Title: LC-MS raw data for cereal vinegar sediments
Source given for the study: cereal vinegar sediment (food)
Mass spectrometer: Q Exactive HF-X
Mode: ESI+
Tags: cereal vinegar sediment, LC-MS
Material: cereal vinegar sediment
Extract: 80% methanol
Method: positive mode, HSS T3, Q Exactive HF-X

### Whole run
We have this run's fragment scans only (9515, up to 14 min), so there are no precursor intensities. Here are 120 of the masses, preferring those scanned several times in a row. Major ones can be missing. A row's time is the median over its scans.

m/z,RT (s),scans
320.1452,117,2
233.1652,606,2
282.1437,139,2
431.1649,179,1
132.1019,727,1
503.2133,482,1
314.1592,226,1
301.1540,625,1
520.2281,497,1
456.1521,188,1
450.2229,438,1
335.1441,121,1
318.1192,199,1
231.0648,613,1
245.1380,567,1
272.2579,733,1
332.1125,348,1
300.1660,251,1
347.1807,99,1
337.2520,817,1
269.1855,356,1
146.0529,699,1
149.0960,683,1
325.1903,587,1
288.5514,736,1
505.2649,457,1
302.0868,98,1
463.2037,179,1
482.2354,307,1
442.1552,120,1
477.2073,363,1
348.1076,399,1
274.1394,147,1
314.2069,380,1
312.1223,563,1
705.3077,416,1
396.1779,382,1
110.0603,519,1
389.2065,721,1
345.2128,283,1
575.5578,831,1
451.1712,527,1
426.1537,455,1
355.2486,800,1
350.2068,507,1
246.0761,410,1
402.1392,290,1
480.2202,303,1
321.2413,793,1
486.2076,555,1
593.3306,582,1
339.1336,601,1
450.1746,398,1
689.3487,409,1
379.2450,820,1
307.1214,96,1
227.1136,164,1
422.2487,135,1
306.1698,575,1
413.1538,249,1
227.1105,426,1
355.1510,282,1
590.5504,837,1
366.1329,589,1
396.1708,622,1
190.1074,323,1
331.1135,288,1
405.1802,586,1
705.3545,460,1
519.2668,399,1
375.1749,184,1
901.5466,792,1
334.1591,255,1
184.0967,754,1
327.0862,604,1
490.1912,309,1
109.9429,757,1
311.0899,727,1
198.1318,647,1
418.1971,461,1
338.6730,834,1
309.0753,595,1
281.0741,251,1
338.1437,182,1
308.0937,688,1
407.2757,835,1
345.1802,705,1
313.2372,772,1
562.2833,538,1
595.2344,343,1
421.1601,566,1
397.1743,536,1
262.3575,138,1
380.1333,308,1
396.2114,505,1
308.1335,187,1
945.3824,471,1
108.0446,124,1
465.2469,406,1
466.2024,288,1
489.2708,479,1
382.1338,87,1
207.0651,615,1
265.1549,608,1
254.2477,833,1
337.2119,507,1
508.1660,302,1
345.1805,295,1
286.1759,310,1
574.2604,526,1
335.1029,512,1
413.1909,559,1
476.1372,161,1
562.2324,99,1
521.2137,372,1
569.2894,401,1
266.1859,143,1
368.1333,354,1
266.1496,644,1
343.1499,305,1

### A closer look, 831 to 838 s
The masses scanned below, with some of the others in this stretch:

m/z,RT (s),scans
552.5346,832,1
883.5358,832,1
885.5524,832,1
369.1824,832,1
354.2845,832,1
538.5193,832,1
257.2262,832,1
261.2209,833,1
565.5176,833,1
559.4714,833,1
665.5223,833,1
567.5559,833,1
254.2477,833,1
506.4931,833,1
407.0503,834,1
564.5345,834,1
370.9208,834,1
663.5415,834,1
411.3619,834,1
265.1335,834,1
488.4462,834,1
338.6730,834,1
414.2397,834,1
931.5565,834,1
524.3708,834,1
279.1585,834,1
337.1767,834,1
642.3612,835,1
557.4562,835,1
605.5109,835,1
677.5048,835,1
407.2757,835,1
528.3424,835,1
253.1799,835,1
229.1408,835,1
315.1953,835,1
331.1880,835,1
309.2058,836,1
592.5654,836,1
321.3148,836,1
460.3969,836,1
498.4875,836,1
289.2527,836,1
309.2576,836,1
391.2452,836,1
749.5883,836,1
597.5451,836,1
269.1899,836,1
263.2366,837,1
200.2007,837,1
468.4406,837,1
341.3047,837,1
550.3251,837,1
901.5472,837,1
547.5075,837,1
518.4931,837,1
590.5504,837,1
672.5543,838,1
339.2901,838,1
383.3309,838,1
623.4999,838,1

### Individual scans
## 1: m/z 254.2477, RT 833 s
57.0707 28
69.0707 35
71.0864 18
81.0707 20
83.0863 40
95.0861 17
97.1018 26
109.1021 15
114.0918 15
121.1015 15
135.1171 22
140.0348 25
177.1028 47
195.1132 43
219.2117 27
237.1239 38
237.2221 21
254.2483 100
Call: The ion is C16H32NO+.
Annotated peaks: 57.0707 C4H9+ | 69.0707 C5H9+ | 71.0864 C5H11+ | 81.0707 C6H9+ | 83.0863 C6H11+ | 95.0861 C7H11+ | 97.1018 C7H13+ | 109.1021 C8H13+ | 114.0918 C6H12NO+ | 121.1015 C9H13+ | 135.1171 C10H15+ | 219.2117 C16H27+ | 237.2221 C16H29O+ | 254.2483 C16H32NO+ (precursor)

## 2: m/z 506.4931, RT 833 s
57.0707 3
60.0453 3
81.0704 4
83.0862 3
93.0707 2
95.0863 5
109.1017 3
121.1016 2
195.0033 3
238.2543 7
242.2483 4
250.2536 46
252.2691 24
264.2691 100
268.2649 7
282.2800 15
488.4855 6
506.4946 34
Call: The ion is C33H64NO2+. Class: Sphingolipids.
Annotated peaks: 81.0704 C6H9+ | 95.0863 C7H11+ | 238.2543 C16H32N+ | 242.2483 C15H32NO+ | 250.2536 C17H32N+ | 252.2691 C17H34N+ | 264.2691 C18H34N+ | 268.2649 C17H34NO+ | 282.2800 C18H36NO+ | 488.4855 C33H62NO+ | 506.4946 C33H64NO2+ (precursor)

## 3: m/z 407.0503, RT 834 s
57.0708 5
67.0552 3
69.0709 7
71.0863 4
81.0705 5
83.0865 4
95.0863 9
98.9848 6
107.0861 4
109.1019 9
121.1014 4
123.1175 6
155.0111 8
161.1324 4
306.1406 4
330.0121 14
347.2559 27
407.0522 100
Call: By mass alone: 123.1175 C9H15+, 121.1014 C9H13+, 109.1019 C8H13+, 107.0861 C8H11+, 95.0863 C7H11+, 81.0705 C6H9+, 71.0863 C5H11+. No formula scored well. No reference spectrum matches.

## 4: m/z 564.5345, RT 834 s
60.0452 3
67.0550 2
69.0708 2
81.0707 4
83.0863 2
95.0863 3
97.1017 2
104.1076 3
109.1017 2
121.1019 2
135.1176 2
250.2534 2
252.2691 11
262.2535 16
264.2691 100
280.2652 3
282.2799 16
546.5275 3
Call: Cer 18:1;O2/18:1, C36H69NO3, [M+H]+; ceramide by its class-specific fragments. Double-bond positions are not determined.
Annotated peaks: 252.2691 C17H34N+ | 262.2535 C18H32N+ | 264.2691 C18H34N+ | 282.2799 C18H36NO+

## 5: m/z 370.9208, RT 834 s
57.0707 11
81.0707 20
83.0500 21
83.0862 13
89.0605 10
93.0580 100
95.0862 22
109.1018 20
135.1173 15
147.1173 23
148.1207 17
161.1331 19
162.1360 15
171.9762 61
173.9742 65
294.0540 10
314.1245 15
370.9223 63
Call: By mass alone: 161.1331 C12H17+, 147.1173 C11H15+, 135.1173 C10H15+, 109.1018 C8H13+, 95.0862 C7H11+, 89.0605 C4H9O2+, 83.0862 C6H11+, 83.0500 C5H7O+, 81.0707 C6H9+, 57.0707 C4H9+. No formula scored well. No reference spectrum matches.

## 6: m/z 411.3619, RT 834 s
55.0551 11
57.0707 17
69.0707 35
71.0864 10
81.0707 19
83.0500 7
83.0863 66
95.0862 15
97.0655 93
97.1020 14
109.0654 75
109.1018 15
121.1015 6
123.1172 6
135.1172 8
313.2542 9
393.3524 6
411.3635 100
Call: Ion C29H47O+, likely [M+H]+ of C29H46O; structure open. Class: Steroids and steroid derivatives.
Candidates for C29H46O [M+H]+, with the chance of each: Stigmasta-4,22-dien-3-one, CCC(C=CC(C)C1CCC2C3CCC4=CC(=O)CCC4(C)C3CCC12C)C(C)C: 0.21 | C=C(CCC(C)C1CCC2C3CCC4=CC(=O)CCC4(C)C3CCC12C)C(C)CC: 0.03 | not listed: 0.76
Annotated peaks: 55.0551 C4H7+ | 57.0707 C4H9+ | 69.0707 C5H9+ | 71.0864 C5H11+ | 81.0707 C6H9+ | 83.0500 C5H7O+ | 83.0863 C6H11+ | 95.0862 C7H11+ | 97.0655 C6H9O+ | 97.1020 C7H13+ | 109.0654 C7H9O+ | 109.1018 C8H13+ | 121.1015 C9H13+ | 123.1172 C9H15+ | 135.1172 C10H15+ | 313.2542 C22H33O+ | 393.3524 C29H45+ | 411.3635 C29H47O+ (precursor)

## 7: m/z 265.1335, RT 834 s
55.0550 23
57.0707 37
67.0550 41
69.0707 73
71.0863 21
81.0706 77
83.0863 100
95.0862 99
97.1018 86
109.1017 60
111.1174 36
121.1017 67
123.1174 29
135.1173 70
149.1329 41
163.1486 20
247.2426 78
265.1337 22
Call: By mass alone: 149.1329 C11H17+, 135.1173 C10H15+, 123.1174 C9H15+, 121.1017 C9H13+, 111.1174 C8H15+, 109.1017 C8H13+, 97.1018 C7H13+, 95.0862 C7H11+, 83.0863 C6H11+, 81.0706 C6H9+, 71.0863 C5H11+, 69.0707 C5H9+, 67.0550 C5H7+, 57.0707 C4H9+, 55.0550 C4H7+. No formula scored well. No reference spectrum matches.

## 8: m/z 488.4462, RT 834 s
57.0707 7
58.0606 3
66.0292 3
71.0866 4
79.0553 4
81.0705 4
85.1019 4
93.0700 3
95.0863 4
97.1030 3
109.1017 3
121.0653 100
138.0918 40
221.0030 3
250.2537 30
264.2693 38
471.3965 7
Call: Lipid: Cer 32:3;O2 (C32H59NO3, [M+H-H2O]+). Only the total of carbons and double bonds is known.
Annotated peaks: 57.0707 C4H9+ | 85.1019 C6H13+ | 95.0863 C7H11+ | 121.0653 C8H9O+ | 138.0918 C8H12NO+ | 250.2537 C17H32N+ | 264.2693 C18H34N+

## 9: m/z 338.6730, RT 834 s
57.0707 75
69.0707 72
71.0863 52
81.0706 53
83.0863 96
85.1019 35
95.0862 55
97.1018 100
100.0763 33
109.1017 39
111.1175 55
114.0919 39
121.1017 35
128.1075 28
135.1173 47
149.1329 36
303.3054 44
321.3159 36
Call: By mass alone: 135.1173 C10H15+, 128.1075 C7H14NO+, 121.1017 C9H13+, 114.0919 C6H12NO+, 111.1175 C8H15+, 109.1017 C8H13+, 100.0763 C5H10NO+, 97.1018 C7H13+, 95.0862 C7H11+, 85.1019 C6H13+, 83.0863 C6H11+, 81.0706 C6H9+, 71.0863 C5H11+, 69.0707 C5H9+, 57.0707 C4H9+. No formula scored well. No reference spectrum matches.

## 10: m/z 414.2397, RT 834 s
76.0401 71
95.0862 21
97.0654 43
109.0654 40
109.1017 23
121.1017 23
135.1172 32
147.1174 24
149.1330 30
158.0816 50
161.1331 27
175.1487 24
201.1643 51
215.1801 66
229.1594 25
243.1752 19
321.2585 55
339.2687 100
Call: By mass alone: 161.1331 C12H17+, 158.0816 C7H12NO3+, 149.1330 C11H17+, 147.1174 C11H15+, 135.1172 C10H15+, 121.1017 C9H13+, 109.1017 C8H13+, 109.0654 C7H9O+, 97.0654 C6H9O+, 95.0862 C7H11+, 76.0401 C2H6NO2+. No formula scored well. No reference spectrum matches.

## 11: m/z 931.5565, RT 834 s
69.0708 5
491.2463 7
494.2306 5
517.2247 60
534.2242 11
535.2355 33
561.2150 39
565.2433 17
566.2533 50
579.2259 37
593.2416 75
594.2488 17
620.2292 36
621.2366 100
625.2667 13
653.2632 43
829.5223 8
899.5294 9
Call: Ion formula probably C56H75N4O8+.
Candidates for C56H74N4O8 [M+H]+, with the chance of each: C=CC1=C(C)C2=NC1=CC1=NC(=C(CC)C1=CO)C=C1N=C3C(=C1C)C(=O)OC(OC)(C(=O)OC)C3=C1NC(=C2)C(C)C1CCC(=O)OCC=C(C)CCCC(C)CCCC(C)CCCC(C)C: 0.16 | C=CC1=C(C)C2=NC1=CC1=NC(=C(CC)C1=CO)C=C1N=C(C(C(=O)OC)=C1C)C(C(=O)C(=O)OC)=C1NC(=C2)C(C)C1CCC(=O)OCC=C(C)CCCC(C)CCCC(C)CCCC(C)C: 0.13 | not listed: 0.71
Annotated peaks: 69.0708 C5H9+ | 494.2306 C27H32N3O6+ | 534.2242 C29H32N3O7+ | 561.2150 C33H29N4O5+ | 565.2433 C30H35N3O8+• | 566.2533 C30H36N3O8+ | 579.2259 C33H31N4O6+ | 593.2416 C34H33N4O6+ | 594.2488 C34H34N4O6+• | 621.2366 C35H33N4O7+ | 625.2667 C35H37N4O7+ | 653.2632 C36H37N4O8+

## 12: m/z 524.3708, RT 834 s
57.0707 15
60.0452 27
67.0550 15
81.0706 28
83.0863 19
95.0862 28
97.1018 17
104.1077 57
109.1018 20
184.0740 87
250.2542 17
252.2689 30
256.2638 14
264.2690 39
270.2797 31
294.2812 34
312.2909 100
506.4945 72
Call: LPC 18:0, C26H54NO7P, [M+H]+; lysophosphatidylcholine by its class-specific fragments.
Annotated peaks: 57.0707 C4H9+ | 60.0452 C2H6NO+ | 67.0550 C5H7+ | 81.0706 C6H9+ | 83.0863 C6H11+ | 95.0862 C7H11+ | 97.1018 C7H13+ | 104.1077 C5H14NO+ | 109.1018 C8H13+ | 184.0740 C5H15NO4P+ | 250.2542 C17H32N+ | 252.2689 C17H34N+ | 256.2638 C16H34NO+ | 264.2690 C18H34N+ | 270.2797 C17H36NO+ | 294.2812 C19H36NO+ | 312.2909 C19H38NO2+

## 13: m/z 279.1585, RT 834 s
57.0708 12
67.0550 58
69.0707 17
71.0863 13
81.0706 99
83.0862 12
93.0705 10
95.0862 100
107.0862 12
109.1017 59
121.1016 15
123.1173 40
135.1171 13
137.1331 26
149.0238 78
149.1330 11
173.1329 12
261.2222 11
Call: Ion C16H23O4+, likely [M+H]+ of C16H22O4; structure open.
Annotated peaks: 57.0708 C4H9+ | 67.0550 C5H7+ | 69.0707 C5H9+ | 71.0863 C5H11+ | 81.0706 C6H9+ | 83.0862 C6H11+ | 93.0705 C7H9+ | 95.0862 C7H11+ | 107.0862 C8H11+ | 109.1017 C8H13+ | 121.1016 C9H13+ | 123.1173 C9H15+ | 135.1171 C10H15+ | 137.1331 C10H17+ | 149.0238 C8H5O3+ | 149.1330 C11H17+ | 173.1329 C13H17+

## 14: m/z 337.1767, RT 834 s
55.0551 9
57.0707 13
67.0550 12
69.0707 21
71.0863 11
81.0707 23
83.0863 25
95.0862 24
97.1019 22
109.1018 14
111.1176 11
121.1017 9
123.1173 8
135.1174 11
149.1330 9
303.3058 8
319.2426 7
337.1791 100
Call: Ion C20H26NaO3+, likely [M+Na]+ of C20H26O3; structure open.
Annotated peaks: 55.0551 C4H7+ | 57.0707 C4H9+ | 67.0550 C5H7+ | 69.0707 C5H9+ | 71.0863 C5H11+ | 81.0707 C6H9+ | 83.0863 C6H11+ | 95.0862 C7H11+ | 97.1019 C7H13+ | 109.1018 C8H13+ | 111.1176 C8H15+ | 121.1017 C9H13+ | 123.1173 C9H15+ | 135.1174 C10H15+ | 149.1330 C11H17+ | 337.1791 C20H26NaO3+ (precursor)

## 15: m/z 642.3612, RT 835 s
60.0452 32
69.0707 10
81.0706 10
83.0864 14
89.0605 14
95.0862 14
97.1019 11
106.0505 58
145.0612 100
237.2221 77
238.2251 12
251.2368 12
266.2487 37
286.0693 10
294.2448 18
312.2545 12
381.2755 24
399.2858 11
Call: By mass alone: 145.0612 C5H9N2O3+, 106.0505 C3H8NO3+, 97.1019 C7H13+, 95.0862 C7H11+, 89.0605 C4H9O2+, 83.0864 C6H11+, 81.0706 C6H9+, 69.0707 C5H9+, 60.0452 C2H6NO+. No formula scored well. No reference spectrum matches.

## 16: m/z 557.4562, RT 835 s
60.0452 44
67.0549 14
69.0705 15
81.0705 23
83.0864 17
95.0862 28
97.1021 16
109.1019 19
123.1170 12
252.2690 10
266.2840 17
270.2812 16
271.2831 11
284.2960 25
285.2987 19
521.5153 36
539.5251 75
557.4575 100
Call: By mass alone: 123.1170 C9H15+, 109.1019 C8H13+, 97.1021 C7H13+, 95.0862 C7H11+, 83.0864 C6H11+, 81.0705 C6H9+, 69.0705 C5H9+, 67.0549 C5H7+, 60.0452 C2H6NO+. No formula scored well. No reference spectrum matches.

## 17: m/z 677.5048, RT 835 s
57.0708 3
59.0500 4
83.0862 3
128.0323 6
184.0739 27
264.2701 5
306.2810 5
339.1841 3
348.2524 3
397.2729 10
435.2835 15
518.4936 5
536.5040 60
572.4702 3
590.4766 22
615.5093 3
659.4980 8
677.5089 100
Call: Mass differences fit H2O to 659.4980. By mass alone: 83.0862 C6H11+, 59.0500 C3H7O+. Ranked ion formulas (unconfirmed): C37H70N2NaO7+, score 0.11. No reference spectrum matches.

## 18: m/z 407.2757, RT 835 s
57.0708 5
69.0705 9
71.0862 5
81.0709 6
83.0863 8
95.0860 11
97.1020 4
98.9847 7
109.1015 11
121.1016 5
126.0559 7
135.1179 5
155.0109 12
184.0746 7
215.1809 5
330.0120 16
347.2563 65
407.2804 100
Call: Mass differences fit C2H4O2 to 347.2563. By mass alone: 135.1179 C10H15+, 126.0559 C6H8NO2+, 121.1016 C9H13+, 109.1015 C8H13+, 97.1020 C7H13+, 95.0860 C7H11+, 83.0863 C6H11+, 71.0862 C5H11+, 69.0705 C5H9+. No formula scored well. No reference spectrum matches.

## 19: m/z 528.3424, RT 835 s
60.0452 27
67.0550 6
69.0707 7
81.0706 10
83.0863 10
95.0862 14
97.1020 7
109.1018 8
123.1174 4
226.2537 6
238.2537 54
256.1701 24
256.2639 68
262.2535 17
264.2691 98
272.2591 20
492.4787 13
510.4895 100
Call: By mass alone: 109.1018 C8H13+, 97.1020 C7H13+, 95.0862 C7H11+, 83.0863 C6H11+, 81.0706 C6H9+, 69.0707 C5H9+, 67.0550 C5H7+, 60.0452 C2H6NO+. No formula scored well. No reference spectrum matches.

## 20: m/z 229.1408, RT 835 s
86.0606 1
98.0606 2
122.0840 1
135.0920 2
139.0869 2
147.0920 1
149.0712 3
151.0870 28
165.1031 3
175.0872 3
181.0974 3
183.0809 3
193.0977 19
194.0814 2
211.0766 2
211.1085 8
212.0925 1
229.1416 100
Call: By mass alone: 135.0920 C8H11N2+. No formula scored well. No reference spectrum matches.

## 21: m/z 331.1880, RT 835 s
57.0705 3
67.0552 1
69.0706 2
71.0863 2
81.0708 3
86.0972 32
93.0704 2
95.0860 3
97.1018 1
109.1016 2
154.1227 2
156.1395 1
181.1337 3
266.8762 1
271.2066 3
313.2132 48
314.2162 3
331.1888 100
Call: By mass alone: 95.0860 C7H11+, 86.0972 C5H12N+, 81.0708 C6H9+, 57.0705 C4H9+. No formula scored well. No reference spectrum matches.

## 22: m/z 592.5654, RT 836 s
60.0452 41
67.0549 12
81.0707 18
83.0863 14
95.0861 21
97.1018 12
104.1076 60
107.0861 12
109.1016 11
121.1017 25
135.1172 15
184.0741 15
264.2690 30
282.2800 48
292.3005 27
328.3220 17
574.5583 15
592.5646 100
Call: Lipid: Cer 38:2;O2 (C38H73NO3, [M+H]+).
Annotated peaks: 60.0452 C2H6NO+ | 67.0549 C5H7+ | 81.0707 C6H9+ | 83.0863 C6H11+ | 95.0861 C7H11+ | 97.1018 C7H13+ | 107.0861 C8H11+ | 109.1016 C8H13+ | 121.1017 C9H13+ | 135.1172 C10H15+ | 264.2690 C18H34N+ | 282.2800 C18H36NO+ | 292.3005 C20H38N+ | 328.3220 C20H42NO2+ | 574.5583 C38H72NO2+ | 592.5646 C38H74NO3+ (precursor)

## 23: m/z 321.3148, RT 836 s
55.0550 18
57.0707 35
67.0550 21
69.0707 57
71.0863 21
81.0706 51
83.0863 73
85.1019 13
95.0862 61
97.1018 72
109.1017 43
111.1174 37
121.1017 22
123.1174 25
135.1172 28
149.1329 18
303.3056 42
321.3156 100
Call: The ion is C22H41O+. Class: Fatty Acyls.
Annotated peaks: 55.0550 C4H7+ | 57.0707 C4H9+ | 67.0550 C5H7+ | 69.0707 C5H9+ | 71.0863 C5H11+ | 81.0706 C6H9+ | 83.0863 C6H11+ | 85.1019 C6H13+ | 95.0862 C7H11+ | 97.1018 C7H13+ | 109.1017 C8H13+ | 111.1174 C8H15+ | 121.1017 C9H13+ | 123.1174 C9H15+ | 135.1172 C10H15+ | 149.1329 C11H17+ | 303.3056 C22H39+ | 321.3156 C22H41O+ (precursor)

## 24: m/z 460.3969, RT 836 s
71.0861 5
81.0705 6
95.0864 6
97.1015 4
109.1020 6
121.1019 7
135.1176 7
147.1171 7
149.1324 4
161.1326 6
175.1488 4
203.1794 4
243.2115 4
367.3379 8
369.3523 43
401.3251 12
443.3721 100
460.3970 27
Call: Ion formula probably C30H54NS+.
Annotated peaks: 71.0861 C5H11+ | 81.0705 C6H9+ | 95.0864 C7H11+ | 97.1015 C7H13+ | 109.1020 C8H13+ | 121.1019 C9H13+ | 135.1176 C10H15+ | 147.1171 C11H15+ | 161.1326 C12H17+ | 175.1488 C13H19+ | 367.3379 C27H43+ | 369.3523 C27H45+ | 401.3251 C27H45S+ | 443.3721 C30H51S+ | 460.3970 C30H54NS+ (precursor)

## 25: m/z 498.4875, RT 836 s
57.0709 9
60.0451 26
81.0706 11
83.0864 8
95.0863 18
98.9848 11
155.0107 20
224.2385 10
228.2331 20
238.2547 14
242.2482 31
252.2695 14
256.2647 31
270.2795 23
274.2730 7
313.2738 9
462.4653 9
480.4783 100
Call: Ion C31H64NO3+, likely [M+H]+ of C31H63NO3; structure open. Class: Sphingolipids.
Annotated peaks: 57.0709 C4H9+ | 60.0451 C2H6NO+ | 81.0706 C6H9+ | 83.0864 C6H11+ | 95.0863 C7H11+ | 224.2385 C15H30N+ | 228.2331 C14H30NO+ | 238.2547 C16H32N+ | 242.2482 C15H32NO+ | 252.2695 C17H34N+ | 256.2647 C16H34NO+ | 270.2795 C17H36NO+ | 480.4783 C31H62NO2+

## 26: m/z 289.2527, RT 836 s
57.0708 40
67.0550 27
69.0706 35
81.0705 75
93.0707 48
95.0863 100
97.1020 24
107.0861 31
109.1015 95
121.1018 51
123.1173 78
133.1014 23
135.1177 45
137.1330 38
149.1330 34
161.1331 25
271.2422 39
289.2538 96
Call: The ion is C20H33O+.
Annotated peaks: 57.0708 C4H9+ | 67.0550 C5H7+ | 69.0706 C5H9+ | 81.0705 C6H9+ | 93.0707 C7H9+ | 95.0863 C7H11+ | 97.1020 C7H13+ | 107.0861 C8H11+ | 109.1015 C8H13+ | 121.1018 C9H13+ | 123.1173 C9H15+ | 133.1014 C10H13+ | 135.1177 C10H15+ | 137.1330 C10H17+ | 149.1330 C11H17+ | 161.1331 C12H17+ | 271.2422 C20H31+ | 289.2538 C20H33O+ (precursor)

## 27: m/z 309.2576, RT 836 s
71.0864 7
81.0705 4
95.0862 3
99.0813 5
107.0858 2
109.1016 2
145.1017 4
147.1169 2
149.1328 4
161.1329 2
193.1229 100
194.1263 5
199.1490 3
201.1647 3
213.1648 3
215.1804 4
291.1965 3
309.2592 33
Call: Ion formula probably C23H33+. This spectrum alone may not be enough to confirm it. Much of the strong signal is not assigned to this ion.

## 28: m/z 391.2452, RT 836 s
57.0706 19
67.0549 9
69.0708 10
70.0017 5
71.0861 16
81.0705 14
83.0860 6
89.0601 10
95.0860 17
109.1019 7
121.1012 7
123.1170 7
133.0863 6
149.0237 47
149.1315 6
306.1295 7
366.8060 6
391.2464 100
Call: Ion formula probably C21H36NaO5+.
Annotated peaks: 57.0706 C4H9+ | 67.0549 C5H7+ | 69.0708 C5H9+ | 71.0861 C5H11+ | 81.0705 C6H9+ | 83.0860 C6H11+ | 95.0860 C7H11+ | 109.1019 C8H13+ | 121.1012 C9H13+ | 123.1170 C9H15+ | 149.0237 C8H5O3+ | 391.2464 C21H36NaO5+ (precursor)

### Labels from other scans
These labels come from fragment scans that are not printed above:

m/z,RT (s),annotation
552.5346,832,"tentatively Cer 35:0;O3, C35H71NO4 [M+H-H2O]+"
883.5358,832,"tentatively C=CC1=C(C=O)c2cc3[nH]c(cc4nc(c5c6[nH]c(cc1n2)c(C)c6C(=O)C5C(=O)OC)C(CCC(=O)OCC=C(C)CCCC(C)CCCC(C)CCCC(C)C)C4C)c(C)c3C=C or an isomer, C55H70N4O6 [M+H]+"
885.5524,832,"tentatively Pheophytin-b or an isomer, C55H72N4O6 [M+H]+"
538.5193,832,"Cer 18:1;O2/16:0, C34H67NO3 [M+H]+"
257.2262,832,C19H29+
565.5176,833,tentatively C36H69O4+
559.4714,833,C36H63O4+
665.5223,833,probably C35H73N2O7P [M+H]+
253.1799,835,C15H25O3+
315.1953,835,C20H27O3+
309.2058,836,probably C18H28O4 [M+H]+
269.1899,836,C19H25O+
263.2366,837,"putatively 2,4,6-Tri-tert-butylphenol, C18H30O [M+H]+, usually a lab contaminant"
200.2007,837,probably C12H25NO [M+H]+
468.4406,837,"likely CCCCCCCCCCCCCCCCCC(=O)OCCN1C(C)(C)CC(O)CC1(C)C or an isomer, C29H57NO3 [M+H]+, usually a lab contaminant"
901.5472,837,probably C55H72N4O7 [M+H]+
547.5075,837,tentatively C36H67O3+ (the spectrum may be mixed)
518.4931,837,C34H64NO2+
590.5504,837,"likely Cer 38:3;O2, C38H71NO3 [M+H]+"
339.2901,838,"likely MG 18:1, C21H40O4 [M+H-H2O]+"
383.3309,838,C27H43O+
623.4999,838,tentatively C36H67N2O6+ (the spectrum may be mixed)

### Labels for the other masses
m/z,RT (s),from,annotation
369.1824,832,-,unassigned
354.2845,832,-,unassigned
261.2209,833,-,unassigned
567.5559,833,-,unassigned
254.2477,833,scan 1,C16H32NO+
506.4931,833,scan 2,C33H64NO2+
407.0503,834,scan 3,unassigned
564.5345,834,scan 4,"Cer 18:1;O2/18:1, C36H69NO3 [M+H]+"
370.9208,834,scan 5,unassigned
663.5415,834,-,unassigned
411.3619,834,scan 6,probably C29H46O [M+H]+
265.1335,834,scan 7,unassigned
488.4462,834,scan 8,"Cer 32:3;O2, C32H59NO3 [M+H-H2O]+"
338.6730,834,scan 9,unassigned
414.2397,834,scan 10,unassigned
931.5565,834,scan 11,tentatively C56H75N4O8+
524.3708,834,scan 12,"LPC 18:0, C26H54NO7P [M+H]+"
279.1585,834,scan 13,probably C16H22O4 [M+H]+
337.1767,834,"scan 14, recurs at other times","probably C20H26O3 [M+Na]+ (perhaps background, or a peak's tail)"
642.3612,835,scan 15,unassigned
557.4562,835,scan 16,unassigned
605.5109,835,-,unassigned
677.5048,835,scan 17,unassigned
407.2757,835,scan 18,unassigned
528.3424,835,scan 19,unassigned
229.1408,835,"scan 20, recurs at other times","unassigned (perhaps background, or a peak's tail)"
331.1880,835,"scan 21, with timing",probably [M+Na]+ of the molecule that gives 309.2058 (C18H28O4)
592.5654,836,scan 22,"Cer 38:2;O2, C38H73NO3 [M+H]+"
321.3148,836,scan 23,C22H41O+
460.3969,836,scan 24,tentatively C30H54NS+
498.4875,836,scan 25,probably C31H63NO3 [M+H]+
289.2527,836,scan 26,C20H33O+
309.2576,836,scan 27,tentatively C23H33+ (the spectrum may be mixed)
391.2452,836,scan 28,tentatively C21H36NaO5+
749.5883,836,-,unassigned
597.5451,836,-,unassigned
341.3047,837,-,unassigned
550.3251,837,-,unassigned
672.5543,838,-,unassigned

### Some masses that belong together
- At 836 s, 2 masses probably come from one molecule, C18H28O4: 309.2058 [M+H]+ and 331.1880 [M+Na]+.